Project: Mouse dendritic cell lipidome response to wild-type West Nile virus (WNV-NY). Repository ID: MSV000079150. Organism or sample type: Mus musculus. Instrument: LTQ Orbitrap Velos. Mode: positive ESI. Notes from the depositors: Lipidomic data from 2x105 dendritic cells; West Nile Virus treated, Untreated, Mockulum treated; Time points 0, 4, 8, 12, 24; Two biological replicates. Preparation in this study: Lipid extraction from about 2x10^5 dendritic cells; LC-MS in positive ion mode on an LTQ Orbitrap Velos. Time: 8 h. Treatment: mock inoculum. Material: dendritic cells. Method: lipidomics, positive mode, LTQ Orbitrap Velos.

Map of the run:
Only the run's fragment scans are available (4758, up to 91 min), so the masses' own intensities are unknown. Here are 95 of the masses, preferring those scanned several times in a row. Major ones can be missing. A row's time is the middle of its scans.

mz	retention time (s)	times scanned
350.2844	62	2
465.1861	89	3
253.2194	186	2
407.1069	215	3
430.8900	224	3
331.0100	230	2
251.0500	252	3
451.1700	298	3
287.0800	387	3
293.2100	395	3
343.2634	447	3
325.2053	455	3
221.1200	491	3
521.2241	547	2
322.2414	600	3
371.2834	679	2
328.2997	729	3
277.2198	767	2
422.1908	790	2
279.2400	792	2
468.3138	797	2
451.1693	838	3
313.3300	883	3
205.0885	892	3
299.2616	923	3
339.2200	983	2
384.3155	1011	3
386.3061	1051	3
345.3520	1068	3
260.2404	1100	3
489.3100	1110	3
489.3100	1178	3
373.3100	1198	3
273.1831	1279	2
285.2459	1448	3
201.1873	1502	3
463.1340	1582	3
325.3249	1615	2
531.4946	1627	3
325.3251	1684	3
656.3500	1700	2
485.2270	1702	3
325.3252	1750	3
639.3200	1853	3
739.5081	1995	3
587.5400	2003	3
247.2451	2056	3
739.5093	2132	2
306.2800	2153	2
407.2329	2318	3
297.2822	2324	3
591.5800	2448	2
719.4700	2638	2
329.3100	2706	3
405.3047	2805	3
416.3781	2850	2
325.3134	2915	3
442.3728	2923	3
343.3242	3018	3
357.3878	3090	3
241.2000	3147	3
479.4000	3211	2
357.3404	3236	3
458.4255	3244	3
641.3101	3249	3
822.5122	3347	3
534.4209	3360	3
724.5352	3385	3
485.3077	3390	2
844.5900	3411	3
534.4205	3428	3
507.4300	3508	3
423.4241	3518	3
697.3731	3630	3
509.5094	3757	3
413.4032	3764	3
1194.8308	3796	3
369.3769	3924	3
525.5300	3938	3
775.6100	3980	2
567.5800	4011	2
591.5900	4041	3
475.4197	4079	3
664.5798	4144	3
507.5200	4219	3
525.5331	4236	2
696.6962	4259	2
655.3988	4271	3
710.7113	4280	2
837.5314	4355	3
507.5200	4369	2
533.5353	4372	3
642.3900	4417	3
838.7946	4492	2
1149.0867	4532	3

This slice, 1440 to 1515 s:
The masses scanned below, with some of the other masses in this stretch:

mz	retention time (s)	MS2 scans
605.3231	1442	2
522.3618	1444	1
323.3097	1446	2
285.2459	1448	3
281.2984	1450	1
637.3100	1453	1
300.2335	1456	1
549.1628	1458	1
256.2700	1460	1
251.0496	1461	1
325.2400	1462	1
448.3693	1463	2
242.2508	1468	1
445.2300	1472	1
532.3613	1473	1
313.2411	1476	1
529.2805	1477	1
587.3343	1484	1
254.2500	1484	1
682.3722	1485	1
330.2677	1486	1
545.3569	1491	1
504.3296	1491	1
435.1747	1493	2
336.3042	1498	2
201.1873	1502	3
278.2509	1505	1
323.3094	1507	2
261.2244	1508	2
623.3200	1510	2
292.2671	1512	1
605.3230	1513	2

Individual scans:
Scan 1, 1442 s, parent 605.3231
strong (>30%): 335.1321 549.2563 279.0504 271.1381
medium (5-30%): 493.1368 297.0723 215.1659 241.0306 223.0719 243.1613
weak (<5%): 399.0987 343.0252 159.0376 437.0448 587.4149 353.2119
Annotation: The ion is C33H51O6P2+. Class: Benzene and substituted derivatives. This scan alone may not settle the call.
Assigned peaks:
- 215.1659 C12H23O3+
- 549.2563 C29H43O6P2+

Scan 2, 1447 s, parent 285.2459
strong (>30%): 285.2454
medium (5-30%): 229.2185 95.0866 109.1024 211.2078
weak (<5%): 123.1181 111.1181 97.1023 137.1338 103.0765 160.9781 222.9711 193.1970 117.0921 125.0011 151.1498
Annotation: Tentatively the lipid MG 14:0 (C17H34O4, [M+H-H2O]+).
Assigned peaks:
- 95.0866 C7H11+
- 97.1023 C7H13+
- 103.0765 C5H11O2+
- 109.1024 C8H13+
- 111.1181 C8H15+
- 117.0921 C6H13O2+
- 123.1181 C9H15+
- 137.1338 C10H17+
- 151.1498 C11H19+
- 193.1970 C14H25+
- 211.2078 C14H27O+
- 229.2185 C14H29O2+
- 285.2454 C17H33O3+ (precursor)

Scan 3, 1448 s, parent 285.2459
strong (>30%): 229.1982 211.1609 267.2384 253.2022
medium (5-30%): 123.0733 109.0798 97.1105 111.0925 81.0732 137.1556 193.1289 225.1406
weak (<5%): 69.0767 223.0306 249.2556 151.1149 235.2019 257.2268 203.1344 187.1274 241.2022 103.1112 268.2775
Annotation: The ion is C17H33O3+. This scan alone may not settle the call. Some main peaks are unassigned, so the spectrum may be mixed.

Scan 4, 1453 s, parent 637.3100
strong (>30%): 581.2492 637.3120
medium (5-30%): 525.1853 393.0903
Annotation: Ranked ion formulas (unconfirmed): C29H49O15+ 0.39. Mass differences fit C4H8 to 581.2492.

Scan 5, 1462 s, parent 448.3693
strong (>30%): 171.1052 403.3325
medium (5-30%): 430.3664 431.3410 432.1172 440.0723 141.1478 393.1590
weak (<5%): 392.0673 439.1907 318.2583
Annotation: Ranked ion formulas (unconfirmed): C24H50NO6+ 0.26. Mass differences fit NH3 to 431.3410.

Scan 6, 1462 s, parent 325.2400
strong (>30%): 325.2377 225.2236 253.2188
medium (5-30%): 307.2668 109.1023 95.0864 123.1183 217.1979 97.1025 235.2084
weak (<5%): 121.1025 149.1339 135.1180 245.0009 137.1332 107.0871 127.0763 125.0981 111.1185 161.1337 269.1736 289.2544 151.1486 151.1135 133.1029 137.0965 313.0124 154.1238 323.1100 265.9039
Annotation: Ranked ion formulas (unconfirmed): C19H33O4+ 0.48. Small ions: 123.1183 C9H15+, 111.1185 C8H15+, 107.0871 C8H11+, 97.1025 C7H13+.

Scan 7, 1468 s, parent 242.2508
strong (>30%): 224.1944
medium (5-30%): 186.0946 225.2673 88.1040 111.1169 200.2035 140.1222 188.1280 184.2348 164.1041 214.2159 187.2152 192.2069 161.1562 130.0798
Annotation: Mass differences fit C3H6 to 200.2035.

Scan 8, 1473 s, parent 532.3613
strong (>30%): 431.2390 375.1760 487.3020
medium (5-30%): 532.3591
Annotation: Ranked ion formulas (unconfirmed): C38H46NO+ 0.31. Mass differences fit C2H7N to 487.3020.

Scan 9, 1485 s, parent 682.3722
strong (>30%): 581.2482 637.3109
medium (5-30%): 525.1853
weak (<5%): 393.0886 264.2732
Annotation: Ranked ion formulas (unconfirmed): C31H56NO15+ 0.16.

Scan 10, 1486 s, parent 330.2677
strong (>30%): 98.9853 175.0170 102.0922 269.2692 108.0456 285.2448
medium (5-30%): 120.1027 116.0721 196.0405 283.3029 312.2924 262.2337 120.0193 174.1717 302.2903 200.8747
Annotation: Mass differences fit CH3NO to 285.2448. Small ions: 174.1717 C7H20N5+, 120.1027 C5H14NO2+, 116.0721 C5H10NO2+.

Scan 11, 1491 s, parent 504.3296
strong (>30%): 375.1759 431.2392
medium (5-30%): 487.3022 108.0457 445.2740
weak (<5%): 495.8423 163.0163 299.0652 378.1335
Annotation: Best ion formula, uncertain: C29H47NO4P+.
Possible structures for C29H43O4P [M+NH4]+ (probability):
- CC(C)(C)c1cc2c(c(C(C)(C)C)c1)OP(=O)(O)Oc1c(cc(C(C)(C)C)cc1C(C)(C)C)C2: 0.47
- not listed: 0.53
Assigned peaks:
- 375.1759 C21H28O4P+
- 431.2392 C25H36O4P+
- 487.3022 C29H44O4P+

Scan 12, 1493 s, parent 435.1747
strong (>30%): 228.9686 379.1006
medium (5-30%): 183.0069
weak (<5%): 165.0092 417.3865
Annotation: C19H33O7P2+; most likely C19H32O7P2 as [M+H]+. No structure assigned. This scan alone may not settle the call.
Possible structures for C19H32O7P2 [M+H]+ (probability):
- CC(C)(C)c1ccc(OP2OCC(CO)(COP(O)O)CO2)c(C(C)(C)C)c1 (in silico): 0.16
- not listed: 0.84

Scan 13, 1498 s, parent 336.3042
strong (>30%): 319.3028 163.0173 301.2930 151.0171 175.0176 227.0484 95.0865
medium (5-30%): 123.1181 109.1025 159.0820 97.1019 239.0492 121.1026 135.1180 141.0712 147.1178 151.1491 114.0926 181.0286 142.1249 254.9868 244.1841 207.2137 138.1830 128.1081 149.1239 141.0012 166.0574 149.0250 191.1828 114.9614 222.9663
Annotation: Small ions: 121.1026 C9H13+, 109.1025 C8H13+, 97.1019 C7H13+.

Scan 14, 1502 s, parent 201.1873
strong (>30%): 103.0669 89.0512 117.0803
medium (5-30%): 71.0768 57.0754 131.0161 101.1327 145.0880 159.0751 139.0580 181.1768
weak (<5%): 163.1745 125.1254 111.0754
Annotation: The ion is C12H25O2+. This scan alone may not settle the call. Some main peaks are unassigned, so the spectrum may be mixed.

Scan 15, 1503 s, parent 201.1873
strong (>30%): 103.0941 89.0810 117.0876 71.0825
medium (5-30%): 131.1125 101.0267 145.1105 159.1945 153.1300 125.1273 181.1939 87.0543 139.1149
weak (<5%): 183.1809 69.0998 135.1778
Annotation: The ion is C12H25O2+. This scan alone may not settle the call. Some main peaks are unassigned, so the spectrum may be mixed.

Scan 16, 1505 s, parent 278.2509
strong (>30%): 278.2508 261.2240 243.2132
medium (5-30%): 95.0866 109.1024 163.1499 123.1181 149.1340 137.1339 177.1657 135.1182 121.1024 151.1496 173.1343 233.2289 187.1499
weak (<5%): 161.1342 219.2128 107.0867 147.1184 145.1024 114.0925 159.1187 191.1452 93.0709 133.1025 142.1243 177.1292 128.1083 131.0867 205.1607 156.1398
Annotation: Best ion formula, uncertain: C18H32NO+.
Assigned peaks:
- 95.0866 C7H11+
- 107.0867 C8H11+
- 109.1024 C8H13+
- 114.0925 C6H12NO+
- 121.1024 C9H13+
- 123.1181 C9H15+
- 135.1182 C10H15+
- 137.1339 C10H17+
- 145.1024 C11H13+
- 147.1184 C11H15+
- 149.1340 C11H17+
- 151.1496 C11H19+
- 161.1342 C12H17+
- 163.1499 C12H19+
- 177.1657 C13H21+
- 219.2128 C16H27+
- 233.2289 C17H29+
- 243.2132 C18H27+
- 261.2240 C18H29O+
- 278.2508 C18H32NO+ (precursor)

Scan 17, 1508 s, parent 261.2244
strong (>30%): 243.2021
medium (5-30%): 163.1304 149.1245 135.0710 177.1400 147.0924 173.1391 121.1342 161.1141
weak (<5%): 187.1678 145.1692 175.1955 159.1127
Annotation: Best ion formula, uncertain: C18H29O+. Another ion of the same compound would help confirm this. Some main peaks are unassigned, so the spectrum may be mixed.

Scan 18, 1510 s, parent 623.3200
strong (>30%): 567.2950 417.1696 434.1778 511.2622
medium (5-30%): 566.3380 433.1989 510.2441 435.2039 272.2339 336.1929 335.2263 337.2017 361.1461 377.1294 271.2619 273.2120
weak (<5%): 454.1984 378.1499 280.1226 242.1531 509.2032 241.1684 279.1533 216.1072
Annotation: Best ion formula, uncertain: C33H51O7P2+. What was isolated is the M+2 isotope of that ion.

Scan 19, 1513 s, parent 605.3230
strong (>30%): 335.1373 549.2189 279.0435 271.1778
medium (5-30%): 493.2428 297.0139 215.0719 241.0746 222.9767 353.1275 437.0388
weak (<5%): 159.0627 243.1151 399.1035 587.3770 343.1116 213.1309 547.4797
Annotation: [M+H]+ of C33H50O6P2, probably Bis (2,4-di-tert-butylphenyl) pentaerythritol diphosphite, CC(C)(C)c1ccc(OP2OCC3(CO2)COP(Oc2ccc(C(C)(C)C)cc2C(C)(C)C)OC3)c(C(C)(C)C)c1. This scan alone may not settle the call.
Possible structures for C33H50O6P2 [M+H]+ (probability):
- Bis (2,4-di-tert-butylphenyl) pentaerythritol diphosphite, CC(C)(C)c1ccc(OP2OCC3(CO2)COP(Oc2ccc(C(C)(C)C)cc2C(C)(C)C)OC3)c(C(C)(C)C)c1: 0.73
- not listed: 0.27
Assigned peaks:
- 243.1151 C12H20O3P+

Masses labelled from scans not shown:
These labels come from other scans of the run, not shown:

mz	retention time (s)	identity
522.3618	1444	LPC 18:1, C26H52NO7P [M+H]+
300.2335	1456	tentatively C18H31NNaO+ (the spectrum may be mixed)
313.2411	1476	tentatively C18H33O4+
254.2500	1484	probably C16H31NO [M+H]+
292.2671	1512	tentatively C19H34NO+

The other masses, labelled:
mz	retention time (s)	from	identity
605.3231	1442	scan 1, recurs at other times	probably C33H51O6P2+ (perhaps background, or a peak's tail)
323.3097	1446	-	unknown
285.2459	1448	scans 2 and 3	tentatively MG 14:0, C17H34O4 [M+H-H2O]+
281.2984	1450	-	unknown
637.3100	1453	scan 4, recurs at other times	unknown (perhaps background, or a peak's tail)
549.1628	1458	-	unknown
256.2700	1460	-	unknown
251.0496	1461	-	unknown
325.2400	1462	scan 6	unknown
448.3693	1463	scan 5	unknown
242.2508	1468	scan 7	unknown
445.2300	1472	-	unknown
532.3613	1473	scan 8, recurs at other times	unknown (perhaps background, or a peak's tail)
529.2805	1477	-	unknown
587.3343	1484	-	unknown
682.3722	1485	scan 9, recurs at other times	unknown (perhaps background, or a peak's tail)
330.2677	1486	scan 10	unknown
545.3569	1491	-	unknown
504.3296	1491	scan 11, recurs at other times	tentatively C29H47NO4P+ (perhaps background, or a peak's tail)
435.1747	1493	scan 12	probably C19H32O7P2 [M+H]+
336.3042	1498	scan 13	unknown
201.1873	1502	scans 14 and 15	probably C12H25O2+ (the spectrum may be mixed)
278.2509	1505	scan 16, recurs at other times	tentatively C18H32NO+ (perhaps background, or a peak's tail)
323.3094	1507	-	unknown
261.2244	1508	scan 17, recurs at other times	tentatively C18H29O+ (the spectrum may be mixed) (perhaps background, or a peak's tail)
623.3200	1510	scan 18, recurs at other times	perhaps an isotope peak of C33H51O7P2+ (perhaps background, or a peak's tail)
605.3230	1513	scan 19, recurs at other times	likely Bis (2,4-di-tert-butylphenyl) pentaerythritol diphosphite, C33H50O6P2 [M+H]+, usually a lab contaminant (perhaps background, or a peak's tail)